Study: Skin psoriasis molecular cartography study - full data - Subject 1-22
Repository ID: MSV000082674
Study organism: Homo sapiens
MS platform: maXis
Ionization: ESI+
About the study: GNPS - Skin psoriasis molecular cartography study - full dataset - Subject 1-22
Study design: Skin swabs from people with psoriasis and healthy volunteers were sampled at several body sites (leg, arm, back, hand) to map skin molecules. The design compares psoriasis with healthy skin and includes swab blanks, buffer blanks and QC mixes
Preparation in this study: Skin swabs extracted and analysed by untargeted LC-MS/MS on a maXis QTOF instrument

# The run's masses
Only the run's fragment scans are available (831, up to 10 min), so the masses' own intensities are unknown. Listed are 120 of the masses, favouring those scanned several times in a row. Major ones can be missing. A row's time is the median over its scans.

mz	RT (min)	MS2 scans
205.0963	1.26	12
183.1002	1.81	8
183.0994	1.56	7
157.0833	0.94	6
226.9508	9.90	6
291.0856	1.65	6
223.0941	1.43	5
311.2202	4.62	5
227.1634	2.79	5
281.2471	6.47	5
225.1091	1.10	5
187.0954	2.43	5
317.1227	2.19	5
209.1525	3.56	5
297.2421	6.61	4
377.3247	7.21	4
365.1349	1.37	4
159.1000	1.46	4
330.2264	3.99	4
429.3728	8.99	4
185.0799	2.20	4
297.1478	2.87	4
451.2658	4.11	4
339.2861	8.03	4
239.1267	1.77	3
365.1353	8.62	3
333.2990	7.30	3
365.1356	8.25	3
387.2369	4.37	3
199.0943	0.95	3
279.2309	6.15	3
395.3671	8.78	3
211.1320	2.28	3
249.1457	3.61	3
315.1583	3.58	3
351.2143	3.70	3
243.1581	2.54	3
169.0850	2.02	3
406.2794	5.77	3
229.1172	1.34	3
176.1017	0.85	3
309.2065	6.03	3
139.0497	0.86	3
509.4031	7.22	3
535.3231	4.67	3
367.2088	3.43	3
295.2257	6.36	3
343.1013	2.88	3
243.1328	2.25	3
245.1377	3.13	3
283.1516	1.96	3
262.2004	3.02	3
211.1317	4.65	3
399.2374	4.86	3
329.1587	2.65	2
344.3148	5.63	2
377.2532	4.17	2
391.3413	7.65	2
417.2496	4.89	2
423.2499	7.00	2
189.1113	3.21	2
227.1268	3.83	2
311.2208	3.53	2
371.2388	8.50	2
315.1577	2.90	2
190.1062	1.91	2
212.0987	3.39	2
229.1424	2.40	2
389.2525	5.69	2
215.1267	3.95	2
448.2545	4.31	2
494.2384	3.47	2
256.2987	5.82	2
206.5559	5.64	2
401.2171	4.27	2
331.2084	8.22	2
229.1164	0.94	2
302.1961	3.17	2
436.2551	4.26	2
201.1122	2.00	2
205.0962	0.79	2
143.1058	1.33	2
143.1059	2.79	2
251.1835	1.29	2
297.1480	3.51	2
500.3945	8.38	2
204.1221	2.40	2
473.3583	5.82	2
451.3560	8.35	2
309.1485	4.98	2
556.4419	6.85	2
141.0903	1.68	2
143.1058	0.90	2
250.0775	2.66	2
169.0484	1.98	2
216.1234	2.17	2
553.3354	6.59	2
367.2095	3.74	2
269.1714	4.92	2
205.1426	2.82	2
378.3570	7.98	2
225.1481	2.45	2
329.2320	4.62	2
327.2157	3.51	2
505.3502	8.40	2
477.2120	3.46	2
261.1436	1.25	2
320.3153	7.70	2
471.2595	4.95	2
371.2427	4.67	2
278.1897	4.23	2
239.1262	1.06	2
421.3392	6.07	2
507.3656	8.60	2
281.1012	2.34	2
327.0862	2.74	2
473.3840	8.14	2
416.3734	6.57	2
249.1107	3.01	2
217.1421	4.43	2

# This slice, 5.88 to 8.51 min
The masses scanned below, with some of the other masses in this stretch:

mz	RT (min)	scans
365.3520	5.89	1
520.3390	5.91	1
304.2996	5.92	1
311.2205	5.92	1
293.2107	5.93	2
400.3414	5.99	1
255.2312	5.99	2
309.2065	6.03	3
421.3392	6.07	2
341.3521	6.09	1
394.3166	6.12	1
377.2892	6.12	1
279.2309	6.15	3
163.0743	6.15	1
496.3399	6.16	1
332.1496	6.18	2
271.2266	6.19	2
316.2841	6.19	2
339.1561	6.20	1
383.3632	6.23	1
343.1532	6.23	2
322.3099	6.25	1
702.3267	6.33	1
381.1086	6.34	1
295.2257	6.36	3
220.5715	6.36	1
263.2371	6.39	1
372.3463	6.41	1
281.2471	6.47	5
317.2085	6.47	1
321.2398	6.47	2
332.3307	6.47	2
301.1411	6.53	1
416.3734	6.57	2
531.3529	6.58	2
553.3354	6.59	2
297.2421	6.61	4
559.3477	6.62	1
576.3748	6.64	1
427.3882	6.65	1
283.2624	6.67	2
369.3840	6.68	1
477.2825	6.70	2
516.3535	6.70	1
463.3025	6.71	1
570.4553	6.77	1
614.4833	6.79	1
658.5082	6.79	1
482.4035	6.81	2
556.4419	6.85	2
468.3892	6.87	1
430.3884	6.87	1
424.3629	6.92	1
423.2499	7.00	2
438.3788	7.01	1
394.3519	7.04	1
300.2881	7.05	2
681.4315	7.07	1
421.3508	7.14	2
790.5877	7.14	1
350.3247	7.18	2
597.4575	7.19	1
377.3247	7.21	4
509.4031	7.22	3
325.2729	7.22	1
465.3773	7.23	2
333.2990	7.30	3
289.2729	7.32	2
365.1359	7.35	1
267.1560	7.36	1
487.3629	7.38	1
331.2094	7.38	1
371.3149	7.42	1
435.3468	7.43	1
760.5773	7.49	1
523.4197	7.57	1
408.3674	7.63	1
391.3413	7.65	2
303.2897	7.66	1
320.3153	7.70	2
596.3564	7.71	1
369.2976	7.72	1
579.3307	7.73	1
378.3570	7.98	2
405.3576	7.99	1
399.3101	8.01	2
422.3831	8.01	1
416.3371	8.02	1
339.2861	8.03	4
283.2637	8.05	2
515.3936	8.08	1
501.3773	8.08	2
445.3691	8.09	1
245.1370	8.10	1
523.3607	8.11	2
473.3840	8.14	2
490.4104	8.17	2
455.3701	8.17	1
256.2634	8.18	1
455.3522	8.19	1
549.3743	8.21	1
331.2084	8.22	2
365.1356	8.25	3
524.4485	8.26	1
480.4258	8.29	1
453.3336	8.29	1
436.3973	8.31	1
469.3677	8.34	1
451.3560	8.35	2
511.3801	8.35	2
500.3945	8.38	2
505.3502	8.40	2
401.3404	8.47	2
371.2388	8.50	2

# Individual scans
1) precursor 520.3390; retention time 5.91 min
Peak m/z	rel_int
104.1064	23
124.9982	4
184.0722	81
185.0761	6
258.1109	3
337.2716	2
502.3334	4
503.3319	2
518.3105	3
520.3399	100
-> [M+H]+ of LPC 18:2, C26H50NO7P (rule-based lipid annotation).
Peaks:
- 104.1064 C5H14NO+
- 124.9982 C2H6O4P+
- 184.0722 C5H15NO4P+
- 520.3399 C26H51NO7P+ (precursor)

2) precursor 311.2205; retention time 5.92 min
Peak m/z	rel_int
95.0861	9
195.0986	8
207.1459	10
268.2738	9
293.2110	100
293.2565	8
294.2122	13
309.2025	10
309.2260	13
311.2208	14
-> Ion C18H31O4+, likely [M+H]+ of C18H30O4; structure open.
Peaks:
- 95.0861 C7H11+
- 293.2110 C18H29O3+ (loss of H2O)
- 311.2208 C18H31O4+ (precursor)

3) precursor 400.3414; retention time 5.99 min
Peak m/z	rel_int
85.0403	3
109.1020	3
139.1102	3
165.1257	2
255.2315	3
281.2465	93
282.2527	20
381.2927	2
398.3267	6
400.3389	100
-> Ion formula C23H46NO4+; adduct and structure open.
Ranked candidates for C23H46NO4 [M]+:
- 2-[(3S)-3-acetyloxyhexadecanoyl]oxyethyl-trimethylazanium, CCCCCCCCCCCCCC(CC(=O)OCC[N+](C)(C)C)OC(C)=O (0.22)
- something else (0.78)
Peaks:
- 281.2465 C18H33O2+
- 400.3389 C23H46NO4+ (precursor)

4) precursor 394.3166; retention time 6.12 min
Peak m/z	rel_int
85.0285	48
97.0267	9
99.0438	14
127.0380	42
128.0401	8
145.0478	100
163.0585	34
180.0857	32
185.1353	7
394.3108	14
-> Ion formula C20H44NO6+; adduct and structure open.
Peaks:
- 85.0285 C4H5O2+
- 97.0267 C5H5O2+
- 99.0438 C5H7O2+
- 127.0380 C6H7O3+
- 145.0478 C6H9O4+
- 163.0585 C6H11O5+
- 180.0857 C6H14NO5+
- 394.3108 C20H44NO6+ (precursor)

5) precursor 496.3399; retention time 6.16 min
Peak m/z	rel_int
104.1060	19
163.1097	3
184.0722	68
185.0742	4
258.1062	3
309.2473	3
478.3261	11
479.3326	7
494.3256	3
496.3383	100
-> [M+H]+ of LPC 16:0, C24H50NO7P (rule-based lipid annotation).
Peaks:
- 104.1060 C5H14NO+
- 163.1097 C11H15O+
- 184.0722 C5H15NO4P+
- 478.3261 C24H49NO6P+ (loss of H2O)
- 496.3383 C24H51NO7P+ (precursor)

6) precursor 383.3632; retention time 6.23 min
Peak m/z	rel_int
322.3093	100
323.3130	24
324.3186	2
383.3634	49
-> Ion C23H47N2O2+, likely [M+H]+ of C23H46N2O2; structure open.
Ranked candidates for C23H46N2O2 [M+H]+:
- CCCCCCCCC=CCCCCCCCC(=O)NCCC[N+](C)(C)[O-] (0.34)
- something else (0.66)
Peaks:
- 322.3093 C21H40NO+ (loss of C2H7NO)
- 383.3634 C23H47N2O2+ (precursor)

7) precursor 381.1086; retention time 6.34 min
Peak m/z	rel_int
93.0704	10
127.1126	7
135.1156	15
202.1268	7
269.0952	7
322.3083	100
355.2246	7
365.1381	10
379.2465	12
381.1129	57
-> By mass alone: 135.1156 C10H15+, 93.0704 C7H9+.

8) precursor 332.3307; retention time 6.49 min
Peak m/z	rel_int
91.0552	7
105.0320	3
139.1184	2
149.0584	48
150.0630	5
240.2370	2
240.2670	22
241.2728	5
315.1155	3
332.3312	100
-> Ion formula C23H42N+; adduct and structure open. A better scan would help confirm this.

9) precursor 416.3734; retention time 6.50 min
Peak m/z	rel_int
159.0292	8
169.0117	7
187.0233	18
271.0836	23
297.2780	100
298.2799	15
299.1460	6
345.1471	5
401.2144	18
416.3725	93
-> Ion formula probably C24H50NO4+.
Ranked candidates for C24H46O4 [M+NH4]+:
- Dilauroyl peroxide, CCCCCCCCCCCC(=O)OOC(=O)CCCCCCCCCCC (0.10)
- 6-octadecanoyloxyhexanoic acid, CCCCCCCCCCCCCCCCCC(=O)OCCCCCC(=O)O (0.04)
- something else (0.86)
Peaks:
- 297.2780 C19H37O2+
- 416.3725 C24H50NO4+ (precursor)

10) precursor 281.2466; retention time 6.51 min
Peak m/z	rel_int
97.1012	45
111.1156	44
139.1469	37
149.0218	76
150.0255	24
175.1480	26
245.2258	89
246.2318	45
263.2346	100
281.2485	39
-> A weak lead: FA 18:2, C18H32O2, [M+H]+.

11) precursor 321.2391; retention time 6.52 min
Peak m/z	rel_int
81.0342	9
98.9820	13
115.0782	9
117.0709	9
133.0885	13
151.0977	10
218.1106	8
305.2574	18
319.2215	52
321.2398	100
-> Ion formula probably C18H34NaO3+. This ion alone may not settle the call.

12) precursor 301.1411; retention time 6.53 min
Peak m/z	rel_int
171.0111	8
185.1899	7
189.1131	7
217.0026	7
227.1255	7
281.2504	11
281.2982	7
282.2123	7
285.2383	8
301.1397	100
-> Ion formula probably C16H22NaO4+. A better scan would help confirm this.

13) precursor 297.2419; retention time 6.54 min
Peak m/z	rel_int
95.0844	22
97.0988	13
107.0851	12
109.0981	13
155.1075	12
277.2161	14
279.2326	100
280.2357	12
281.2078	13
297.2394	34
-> Ion formula C18H33O3+; adduct and structure open. A better scan would help confirm this.

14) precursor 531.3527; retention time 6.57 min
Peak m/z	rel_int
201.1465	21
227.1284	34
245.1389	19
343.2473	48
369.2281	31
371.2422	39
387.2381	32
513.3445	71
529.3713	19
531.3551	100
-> Ranked ion formulas (unconfirmed): C29H47N4O5+, score 0.28.

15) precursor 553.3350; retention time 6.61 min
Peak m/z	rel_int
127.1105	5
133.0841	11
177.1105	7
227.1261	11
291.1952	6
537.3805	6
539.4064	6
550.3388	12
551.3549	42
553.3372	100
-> No confident match or formula.

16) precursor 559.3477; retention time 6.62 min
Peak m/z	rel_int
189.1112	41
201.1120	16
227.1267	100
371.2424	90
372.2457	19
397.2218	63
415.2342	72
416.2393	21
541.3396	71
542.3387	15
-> Ion formula probably C29H51O10+.
Peaks:
- 189.1112 C9H17O4+
- 201.1120 C10H17O4+
- 227.1267 C12H19O4+
- 371.2424 C20H35O6+
- 397.2218 C21H33O7+
- 542.3387 C29H50O9+•

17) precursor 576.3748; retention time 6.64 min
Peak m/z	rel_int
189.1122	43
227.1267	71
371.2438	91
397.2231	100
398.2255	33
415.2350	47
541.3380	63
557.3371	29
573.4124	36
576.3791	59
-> Neutral losses: H2O + NH3 to 541.3380.

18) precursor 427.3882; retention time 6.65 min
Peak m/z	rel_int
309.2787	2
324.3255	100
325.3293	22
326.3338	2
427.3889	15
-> Tentatively carboxymethyl-dimethyl-[3-(octadecanoylamino)propyl]azanium, CCCCCCCCCCCCCCCCCC(=O)NCCC[N+](C)(C)CC(=O)[O-] or a related isomer (C25H50N2O3, [M+H]+).
Peaks:
- 324.3255 C21H42NO+
- 427.3889 C25H51N2O3+ (precursor)

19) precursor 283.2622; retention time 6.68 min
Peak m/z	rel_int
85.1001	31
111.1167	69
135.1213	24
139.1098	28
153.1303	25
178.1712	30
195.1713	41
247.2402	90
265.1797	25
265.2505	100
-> Ion formula C18H35O2+; adduct and structure open.

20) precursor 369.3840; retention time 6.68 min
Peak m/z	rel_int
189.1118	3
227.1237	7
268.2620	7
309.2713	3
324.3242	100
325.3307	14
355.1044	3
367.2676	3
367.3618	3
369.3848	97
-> Ion formula probably C23H49N2O+.
Ranked candidates for C23H48N2O [M+H]+:
- Stearamidopropyl dimethylamine, CCCCCCCCCCCCCCCCCC(=O)NCCCN(C)C (0.33)
- N-[3-(dimethylamino)propyl]-16-methylheptadecanamide, CC(C)CCCCCCCCCCCCCCC(=O)NCCCN(C)C (0.16)
- N-[1-(dimethylamino)propan-2-yl]octadecanamide, CCCCCCCCCCCCCCCCCC(=O)NC(C)CN(C)C (0.03)
- something else (0.48)
Peaks:
- 268.2620 C17H34NO+
- 324.3242 C21H42NO+ (loss of C2H7N)
- 369.3848 C23H49N2O+ (precursor)

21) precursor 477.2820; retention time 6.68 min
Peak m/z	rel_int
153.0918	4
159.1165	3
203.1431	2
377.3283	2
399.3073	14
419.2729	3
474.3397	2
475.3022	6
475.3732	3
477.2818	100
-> By mass alone: 159.1165 C12H15+.

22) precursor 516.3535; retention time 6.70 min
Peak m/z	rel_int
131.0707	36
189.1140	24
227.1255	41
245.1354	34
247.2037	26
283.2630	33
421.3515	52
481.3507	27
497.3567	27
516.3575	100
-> No annotation.

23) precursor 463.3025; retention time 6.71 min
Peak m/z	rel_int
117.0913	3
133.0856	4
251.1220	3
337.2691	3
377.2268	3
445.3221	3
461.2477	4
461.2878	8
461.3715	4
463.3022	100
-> Ion formula probably C25H44NaO6+. This ion alone may not settle the call.

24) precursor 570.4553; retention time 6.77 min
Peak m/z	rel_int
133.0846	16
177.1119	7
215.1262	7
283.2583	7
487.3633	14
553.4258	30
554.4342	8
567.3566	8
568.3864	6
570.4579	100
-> Ranked ion formulas (unconfirmed): C36H60NO4+, score 0.25; C33H64NO4S+, score 0.10. Neutral losses: NH3 to 553.4258.

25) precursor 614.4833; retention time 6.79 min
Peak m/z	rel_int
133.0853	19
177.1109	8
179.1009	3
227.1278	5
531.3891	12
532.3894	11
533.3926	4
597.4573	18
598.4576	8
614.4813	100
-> Ion formula probably C31H68NO10+.

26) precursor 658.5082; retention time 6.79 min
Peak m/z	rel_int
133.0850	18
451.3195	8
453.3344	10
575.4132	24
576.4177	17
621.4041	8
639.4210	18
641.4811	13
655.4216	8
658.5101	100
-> Ion formula probably C33H72NO11+. A better scan would help confirm this.

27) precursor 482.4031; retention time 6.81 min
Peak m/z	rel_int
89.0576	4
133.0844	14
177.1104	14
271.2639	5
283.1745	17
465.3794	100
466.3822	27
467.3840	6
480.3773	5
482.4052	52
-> Ion C25H56NO7+, likely [M+NH4]+ of C25H52O7; structure open.
Ranked candidates for C25H52O7 [M+NH4]+:
- CCCCCCCCCCCCCOCCOCCOCCOCCOCCOCCO (0.33)
- CC(C)CCCCCCCCCCOCCOCCOCCOCCOCCOCCO (0.15)
- something else (0.52)
Peaks:
- 283.1745 C12H27O7+
- 465.3794 C25H53O7+ (loss of NH3)
- 482.4052 C25H56NO7+ (precursor)

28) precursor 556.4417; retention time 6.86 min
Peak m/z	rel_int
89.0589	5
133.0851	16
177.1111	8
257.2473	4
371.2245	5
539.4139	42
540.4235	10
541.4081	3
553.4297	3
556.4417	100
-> Tentatively Octaethylene glycol monododecyl ether, CCCCCCCCCCCCOCCOCCOCCOCCOCCOCCOCCOCCO or a related isomer (C28H58O9, [M+NH4]+).
Peaks:
- 89.0589 C4H9O2+
- 133.0851 C6H13O3+
- 177.1111 C8H17O4+
- 257.2473 C16H33O2+
- 371.2245 C16H35O9+
- 539.4139 C28H59O9+ (loss of NH3)
- 556.4417 C28H62NO9+ (precursor)

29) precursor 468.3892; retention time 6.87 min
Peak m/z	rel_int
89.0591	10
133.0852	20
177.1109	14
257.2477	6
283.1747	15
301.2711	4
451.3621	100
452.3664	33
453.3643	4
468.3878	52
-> Likely Hexaethylene glycol monododecyl ether, CCCCCCCCCCCCOCCOCCOCCOCCOCCOCCO or a close isomer (C24H50O7, [M+NH4]+).
Peaks:
- 257.2477 C16H33O2+
- 283.1747 C12H27O7+
- 451.3621 C24H51O7+ (loss of NH3)

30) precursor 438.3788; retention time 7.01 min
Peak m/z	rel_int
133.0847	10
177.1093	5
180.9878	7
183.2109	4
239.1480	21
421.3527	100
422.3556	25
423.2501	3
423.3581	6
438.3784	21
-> Ion C23H52NO6+, likely [M+NH4]+ of C23H48O6; structure open.
Ranked candidates for C23H48O6 [M+NH4]+:
- 2-[2-[2-[2-(2-tridecoxyethoxy)ethoxy]ethoxy]ethoxy]ethanol, CCCCCCCCCCCCCOCCOCCOCCOCCOCCO (0.37)
- CCCCCCCCCCC(C)COCCOCCOCCOCCOCCO (in silico) (0.03)
- something else (0.60)
Peaks:
- 239.1480 C10H23O6+
- 421.3527 C23H49O6+ (loss of NH3)
- 438.3784 C23H52NO6+ (precursor)

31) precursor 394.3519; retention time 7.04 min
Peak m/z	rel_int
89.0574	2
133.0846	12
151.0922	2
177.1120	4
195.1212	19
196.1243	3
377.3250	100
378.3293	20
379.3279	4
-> Ion C21H48NO5+, likely [M+NH4]+ of C21H44O5; structure open. Likely class: Organooxygen compounds.
Ranked candidates for C21H44O5 [M+NH4]+:
- 2-[2-[2-(2-tridecoxyethoxy)ethoxy]ethoxy]ethanol, CCCCCCCCCCCCCOCCOCCOCCOCCO (0.25)
- 2-[2-[2-[2-(11-methyldodecoxy)ethoxy]ethoxy]ethoxy]ethanol, CC(C)CCCCCCCCCCOCCOCCOCCOCCO (0.03)
- something else (0.72)
Peaks:
- 195.1212 C8H19O5+
- 377.3250 C21H45O5+ (loss of NH3)

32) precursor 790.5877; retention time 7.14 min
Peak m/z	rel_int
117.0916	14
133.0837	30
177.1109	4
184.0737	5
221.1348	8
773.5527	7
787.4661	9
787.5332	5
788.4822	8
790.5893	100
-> Ion formula probably C39H84NO14+. The call may need more than this one scan.

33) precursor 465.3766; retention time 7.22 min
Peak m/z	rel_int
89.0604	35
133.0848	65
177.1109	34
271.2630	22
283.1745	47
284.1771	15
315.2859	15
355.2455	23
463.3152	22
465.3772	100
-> Ion formula probably C25H53O7+.
Ranked candidates for C25H52O7 [M+H]+:
- CCCCCCCCCCCCCOCCOCCOCCOCCOCCOCCO (0.30)
- CC(C)CCCCCCCCCCOCCOCCOCCOCCOCCOCCO (0.04)
- CCCCCCC(CCCCC)COCCOCCOCCOCCOCCOCCO (0.03)
- something else (0.63)
Peaks:
- 271.2630 C17H35O2+
- 283.1745 C12H27O7+
- 315.2859 C19H39O3+
- 465.3772 C25H53O7+ (precursor)

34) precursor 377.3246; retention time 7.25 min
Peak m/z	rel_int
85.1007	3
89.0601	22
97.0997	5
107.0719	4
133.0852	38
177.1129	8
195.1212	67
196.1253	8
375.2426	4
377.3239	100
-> Ion C21H45O5+, likely [M+H]+ of C21H44O5; structure open.
Ranked candidates for C21H44O5 [M+H]+:
- 2-[2-[2-(2-tridecoxyethoxy)ethoxy]ethoxy]ethanol, CCCCCCCCCCCCCOCCOCCOCCOCCO (0.43)
- 2-[2-[2-[2-(11-methyldodecoxy)ethoxy]ethoxy]ethoxy]ethanol, CC(C)CCCCCCCCCCOCCOCCOCCOCCO (0.05)
- something else (0.52)
Peaks:
- 85.1007 C6H13+
- 97.0997 C7H13+
- 195.1212 C8H19O5+
- 377.3239 C21H45O5+ (precursor)

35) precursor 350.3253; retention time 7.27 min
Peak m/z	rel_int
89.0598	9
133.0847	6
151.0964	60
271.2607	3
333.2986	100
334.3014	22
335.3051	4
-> Ion C19H44NO4+, likely [M+NH4]+ of C19H40O4; structure open.
Ranked candidates for C19H40O4 [M+NH4]+:
- 2-[2-(2-tridecoxyethoxy)ethoxy]ethanol, CCCCCCCCCCCCCOCCOCCOCCO (0.50)
- 2-[2-[2-(11-methyldodecoxy)ethoxy]ethoxy]ethanol, CC(C)CCCCCCCCCCOCCOCCOCCO (0.08)
- something else (0.42)
Peaks:
- 151.0964 C6H15O4+
- 333.2986 C19H41O4+ (loss of NH3)

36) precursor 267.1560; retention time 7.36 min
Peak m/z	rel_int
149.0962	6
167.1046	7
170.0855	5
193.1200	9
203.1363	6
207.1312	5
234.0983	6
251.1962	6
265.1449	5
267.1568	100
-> Ion formula probably C13H24NaO4+.

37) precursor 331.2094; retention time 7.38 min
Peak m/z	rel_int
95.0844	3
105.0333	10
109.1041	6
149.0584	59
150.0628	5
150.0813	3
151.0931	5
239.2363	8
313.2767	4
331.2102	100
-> Ion formula probably C17H31O6+. The call may need more than this one scan.
Peaks:
- 95.0844 C7H11+
- 105.0333 C7H5O+
- 149.0584 C9H9O2+
- 331.2102 C17H31O6+ (precursor)

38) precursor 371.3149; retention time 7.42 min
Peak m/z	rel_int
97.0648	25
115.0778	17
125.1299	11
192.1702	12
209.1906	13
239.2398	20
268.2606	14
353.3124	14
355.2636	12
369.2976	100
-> Ion formula probably C22H43O4+.

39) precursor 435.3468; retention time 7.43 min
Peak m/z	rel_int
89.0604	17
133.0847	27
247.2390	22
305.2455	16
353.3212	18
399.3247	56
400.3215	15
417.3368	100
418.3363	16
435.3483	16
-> Ion formula C27H47O4+; adduct and structure open.
Ranked candidates for C27H46O4 [M+H]+:
- CCCC1(O)CC2CC(O)CCC2(C)C2CCC3(C)C(C(C)CCC(=O)O)CCC3C21 (0.07)
- CC(C)CCCC(C)C1CCC2C3C(O)C(=O)C4CC(O)CCC4(C)C3(O)CCC12C (0.04)
- something else (0.89)
Peaks:
- 247.2390 C18H31+
- 305.2455 C20H33O2+
- 399.3247 C27H43O2+ (loss of 2 H2O)
- 417.3368 C27H45O3+ (loss of H2O)
- 435.3483 C27H47O4+ (precursor)

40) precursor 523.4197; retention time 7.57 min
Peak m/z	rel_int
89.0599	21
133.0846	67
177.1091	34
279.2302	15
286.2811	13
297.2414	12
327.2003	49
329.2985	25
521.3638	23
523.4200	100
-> Ion C28H59O8+, likely [M+H]+ of C28H58O8; structure open.
Ranked candidates for C28H58O8 [M+H]+:
- CCCCCCCCCCCCCCOCCOCCOCCOCCOCCOCCOCCO (0.38)
- CC(C)(C)OCCCCCCCCCCCCOCCOCCOCCOCCOCCOCCO (0.07)
- something else (0.55)
Peaks:
- 279.2302 C18H31O2+
- 327.2003 C14H31O8+
- 523.4200 C28H59O8+ (precursor)

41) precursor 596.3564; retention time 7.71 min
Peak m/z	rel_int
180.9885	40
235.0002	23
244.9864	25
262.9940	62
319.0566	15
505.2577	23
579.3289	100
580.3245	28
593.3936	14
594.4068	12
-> Ion formula probably C28H55NO10P+.
Peaks:
- 180.9885 C4H6O6P+
- 579.3289 C28H52O10P+ (loss of NH3)
- 580.3245 C27H51NO10P+ (loss of CH4)

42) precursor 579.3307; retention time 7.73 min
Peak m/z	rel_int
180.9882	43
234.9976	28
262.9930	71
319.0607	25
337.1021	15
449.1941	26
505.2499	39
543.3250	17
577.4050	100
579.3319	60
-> Unknown.

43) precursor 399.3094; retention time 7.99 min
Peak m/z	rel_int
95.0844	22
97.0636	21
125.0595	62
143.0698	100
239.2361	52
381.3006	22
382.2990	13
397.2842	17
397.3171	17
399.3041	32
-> Ion formula C23H43O5+; adduct and structure open.
Peaks:
- 95.0844 C7H11+
- 97.0636 C6H9O+
- 125.0595 C7H9O2+
- 143.0698 C7H11O3+
- 239.2361 C16H31O+
- 381.3006 C23H41O4+ (loss of H2O)
- 399.3041 C23H43O5+ (precursor)

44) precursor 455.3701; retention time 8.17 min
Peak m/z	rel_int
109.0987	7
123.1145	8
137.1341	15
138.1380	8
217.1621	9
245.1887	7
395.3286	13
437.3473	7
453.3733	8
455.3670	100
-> No annotation.

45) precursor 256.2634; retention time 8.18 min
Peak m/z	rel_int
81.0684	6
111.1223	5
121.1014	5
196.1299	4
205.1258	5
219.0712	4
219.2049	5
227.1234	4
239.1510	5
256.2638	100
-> Ion formula probably C16H34NO+.

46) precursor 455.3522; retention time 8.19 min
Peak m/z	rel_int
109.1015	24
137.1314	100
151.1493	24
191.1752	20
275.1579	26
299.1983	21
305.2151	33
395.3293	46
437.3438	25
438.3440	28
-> Ion formula C30H47O3+; adduct and structure open.

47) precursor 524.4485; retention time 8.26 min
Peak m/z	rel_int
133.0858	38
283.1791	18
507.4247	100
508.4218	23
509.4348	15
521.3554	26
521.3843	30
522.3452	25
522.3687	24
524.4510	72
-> Ion formula probably C28H62NO7+. A better scan would help confirm this.

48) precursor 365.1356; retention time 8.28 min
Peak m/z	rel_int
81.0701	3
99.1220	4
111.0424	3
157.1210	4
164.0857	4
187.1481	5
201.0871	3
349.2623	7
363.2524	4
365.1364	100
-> Ion formula probably C20H22NaO5+.

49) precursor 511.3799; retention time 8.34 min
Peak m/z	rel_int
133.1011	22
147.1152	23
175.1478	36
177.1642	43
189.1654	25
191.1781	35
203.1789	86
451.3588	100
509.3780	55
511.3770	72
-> Ion formula probably C33H51O4+.

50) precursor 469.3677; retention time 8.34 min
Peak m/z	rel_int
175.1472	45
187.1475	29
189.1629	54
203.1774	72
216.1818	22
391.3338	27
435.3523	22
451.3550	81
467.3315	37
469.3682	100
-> Ion formula C31H49O3+; adduct and structure open.
Ranked candidates for C31H48O3 [M+H]+:
- COC(=O)C12CCC(C)(C)CC1C1=CCC3C4(C)CC=CC(C)(C)C4CCC3(C)C1(C)CC2O (0.08)
- COC(=O)C12CCC(C)(C)CC1C1=CCC3C4(C)CC5OC5C(C)(C)C4CCC3(C)C1(C)CC2 (0.04)
- something else (0.88)
Peaks:
- 175.1472 C13H19+
- 187.1475 C14H19+
- 189.1629 C14H21+
- 203.1774 C15H23+
- 391.3338 C29H43+ (loss of C2H6O3)
- 451.3550 C31H47O2+ (loss of H2O)
- 469.3682 C31H49O3+ (precursor)

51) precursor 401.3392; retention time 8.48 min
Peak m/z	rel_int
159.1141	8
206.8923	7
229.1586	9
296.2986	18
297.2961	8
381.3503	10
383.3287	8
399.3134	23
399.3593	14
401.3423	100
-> Ion formula probably C27H45O2+. A better scan would help confirm this.

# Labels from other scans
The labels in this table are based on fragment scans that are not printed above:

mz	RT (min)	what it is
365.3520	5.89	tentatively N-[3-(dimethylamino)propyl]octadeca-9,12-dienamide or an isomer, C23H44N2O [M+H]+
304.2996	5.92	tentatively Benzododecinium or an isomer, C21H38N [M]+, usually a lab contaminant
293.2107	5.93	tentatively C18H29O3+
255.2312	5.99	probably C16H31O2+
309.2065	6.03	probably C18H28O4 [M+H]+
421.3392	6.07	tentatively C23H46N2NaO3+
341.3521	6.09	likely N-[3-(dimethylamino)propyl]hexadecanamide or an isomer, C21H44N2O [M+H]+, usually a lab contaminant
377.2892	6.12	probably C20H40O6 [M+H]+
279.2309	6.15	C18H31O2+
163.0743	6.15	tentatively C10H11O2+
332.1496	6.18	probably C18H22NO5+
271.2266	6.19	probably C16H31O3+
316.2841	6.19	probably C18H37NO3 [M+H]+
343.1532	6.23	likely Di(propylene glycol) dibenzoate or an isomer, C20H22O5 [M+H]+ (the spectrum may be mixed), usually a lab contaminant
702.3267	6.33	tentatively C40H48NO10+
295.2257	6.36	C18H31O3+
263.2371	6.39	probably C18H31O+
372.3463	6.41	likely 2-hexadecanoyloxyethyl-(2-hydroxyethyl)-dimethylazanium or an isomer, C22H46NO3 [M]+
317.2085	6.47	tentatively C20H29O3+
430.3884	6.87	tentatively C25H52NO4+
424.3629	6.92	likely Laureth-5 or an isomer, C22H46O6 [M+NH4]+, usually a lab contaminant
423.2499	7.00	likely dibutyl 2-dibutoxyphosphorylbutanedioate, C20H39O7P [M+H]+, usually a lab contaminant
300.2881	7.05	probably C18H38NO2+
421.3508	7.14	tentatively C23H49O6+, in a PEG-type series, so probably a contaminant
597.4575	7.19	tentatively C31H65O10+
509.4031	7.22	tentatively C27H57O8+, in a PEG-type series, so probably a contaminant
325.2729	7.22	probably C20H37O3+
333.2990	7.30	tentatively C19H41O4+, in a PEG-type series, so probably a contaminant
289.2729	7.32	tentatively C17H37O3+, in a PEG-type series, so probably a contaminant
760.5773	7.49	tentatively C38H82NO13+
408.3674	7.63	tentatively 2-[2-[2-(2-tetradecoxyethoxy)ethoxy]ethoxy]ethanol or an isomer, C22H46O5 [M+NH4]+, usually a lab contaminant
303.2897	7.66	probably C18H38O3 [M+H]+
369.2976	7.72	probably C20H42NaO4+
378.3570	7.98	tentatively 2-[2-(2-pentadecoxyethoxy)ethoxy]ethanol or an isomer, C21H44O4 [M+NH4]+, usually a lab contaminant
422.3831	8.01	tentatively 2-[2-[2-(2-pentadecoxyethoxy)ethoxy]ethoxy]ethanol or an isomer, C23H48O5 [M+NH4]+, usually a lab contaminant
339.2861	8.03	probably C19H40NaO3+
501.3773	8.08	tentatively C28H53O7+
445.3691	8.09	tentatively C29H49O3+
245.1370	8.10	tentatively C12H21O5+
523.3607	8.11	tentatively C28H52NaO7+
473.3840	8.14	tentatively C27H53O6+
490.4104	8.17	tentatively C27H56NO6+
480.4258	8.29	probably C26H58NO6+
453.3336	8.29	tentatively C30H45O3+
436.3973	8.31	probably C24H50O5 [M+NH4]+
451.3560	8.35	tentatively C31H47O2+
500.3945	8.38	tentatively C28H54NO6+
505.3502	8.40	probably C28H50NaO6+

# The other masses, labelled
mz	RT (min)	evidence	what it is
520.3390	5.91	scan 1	LPC 18:2, C26H50NO7P [M+H]+
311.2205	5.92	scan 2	probably C18H30O4 [M+H]+
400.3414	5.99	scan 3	C23H46NO4+
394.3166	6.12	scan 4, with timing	probably [M+NH4]+ of the molecule that gives 377.2892 (C20H40O6)
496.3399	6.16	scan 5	LPC 16:0, C24H50NO7P [M+H]+
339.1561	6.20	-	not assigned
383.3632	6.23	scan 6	probably C23H46N2O2 [M+H]+
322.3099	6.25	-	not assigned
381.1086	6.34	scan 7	not assigned
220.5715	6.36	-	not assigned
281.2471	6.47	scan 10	tentatively FA 18:2, C18H32O2 [M+H]+
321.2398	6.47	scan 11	tentatively C18H34NaO3+
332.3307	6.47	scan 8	probably C23H42N+
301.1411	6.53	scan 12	tentatively C16H22NaO4+
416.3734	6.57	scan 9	tentatively C24H50NO4+
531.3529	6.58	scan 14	not assigned
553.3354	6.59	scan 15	not assigned
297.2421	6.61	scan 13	probably C18H33O3+
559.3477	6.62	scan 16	tentatively C29H51O10+
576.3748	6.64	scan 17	not assigned
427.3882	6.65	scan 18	tentatively carboxymethyl-dimethyl-[3-(octadecanoylamino)propyl]azanium or an isomer, C25H50N2O3 [M+H]+, usually a lab contaminant
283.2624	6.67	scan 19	probably C18H35O2+
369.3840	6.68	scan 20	tentatively C23H49N2O+
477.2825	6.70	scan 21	not assigned
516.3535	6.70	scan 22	not assigned
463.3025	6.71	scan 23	tentatively C25H44NaO6+
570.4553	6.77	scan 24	not assigned
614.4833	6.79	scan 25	tentatively C31H68NO10+
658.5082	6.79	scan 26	tentatively C33H72NO11+
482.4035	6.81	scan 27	probably C25H52O7 [M+NH4]+
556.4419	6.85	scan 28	tentatively Octaethylene glycol monododecyl ether or an isomer, C28H58O9 [M+NH4]+, usually a lab contaminant
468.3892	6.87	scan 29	likely Hexaethylene glycol monododecyl ether or an isomer, C24H50O7 [M+NH4]+, usually a lab contaminant
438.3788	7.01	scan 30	probably C23H48O6 [M+NH4]+
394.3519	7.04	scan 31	probably C21H44O5 [M+NH4]+
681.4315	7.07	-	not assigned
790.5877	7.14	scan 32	tentatively C39H84NO14+
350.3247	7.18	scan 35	probably C19H40O4 [M+NH4]+
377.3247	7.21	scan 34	probably C21H44O5 [M+H]+, in a PEG-type series, so probably a contaminant
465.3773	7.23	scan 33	tentatively C25H53O7+, in a PEG-type series, so probably a contaminant
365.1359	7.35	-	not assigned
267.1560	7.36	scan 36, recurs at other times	tentatively C13H24NaO4+ (perhaps background, or a peak's tail)
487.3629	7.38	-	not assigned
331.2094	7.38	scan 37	tentatively C17H31O6+
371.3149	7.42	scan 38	tentatively C22H43O4+
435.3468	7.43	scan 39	C27H47O4+
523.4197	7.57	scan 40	probably C28H58O8 [M+H]+
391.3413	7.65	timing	probably [M+H]+ of the molecule that gives 408.3674 (C22H46O5), usually a lab contaminant
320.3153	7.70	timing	probably [M+NH4]+ of the molecule that gives 303.2897 (C18H38O3)
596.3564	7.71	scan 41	tentatively C28H55NO10P+
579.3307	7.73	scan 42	not assigned
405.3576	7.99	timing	probably [M+H]+ of the molecule that gives 422.3831 (C23H48O5), usually a lab contaminant
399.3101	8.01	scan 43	C23H43O5+
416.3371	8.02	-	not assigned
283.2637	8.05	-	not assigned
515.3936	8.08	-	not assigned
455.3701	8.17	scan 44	not assigned
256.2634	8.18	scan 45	tentatively C16H34NO+
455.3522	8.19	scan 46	probably C30H47O3+
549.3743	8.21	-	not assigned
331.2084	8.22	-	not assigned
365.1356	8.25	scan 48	tentatively C20H22NaO5+
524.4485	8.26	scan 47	tentatively C28H62NO7+
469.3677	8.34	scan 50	C31H49O3+
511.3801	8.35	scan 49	tentatively C33H51O4+
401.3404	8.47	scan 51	tentatively C27H45O2+
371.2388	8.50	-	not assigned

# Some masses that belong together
- At 6.12 min, 2 masses probably come from one molecule, C20H40O6: 377.2892 [M+H]+ and 394.3166 [M+NH4]+.
- At 7.63 min, 2 masses probably come from one molecule, tentatively 2-[2-[2-(2-tetradecoxyethoxy)ethoxy]ethoxy]ethanol or an isomer (C22H46O5), usually a lab contaminant: 408.3674 [M+NH4]+ and 391.3413 [M+H]+.
- At 7.66 min, 2 masses probably come from one molecule, C18H38O3: 303.2897 [M+H]+ and 320.3153 [M+NH4]+.
- At 8.01 min, 2 masses probably come from one molecule, tentatively 2-[2-[2-(2-pentadecoxyethoxy)ethoxy]ethoxy]ethanol or an isomer (C23H48O5), usually a lab contaminant: 422.3831 [M+NH4]+ and 405.3576 [M+H]+.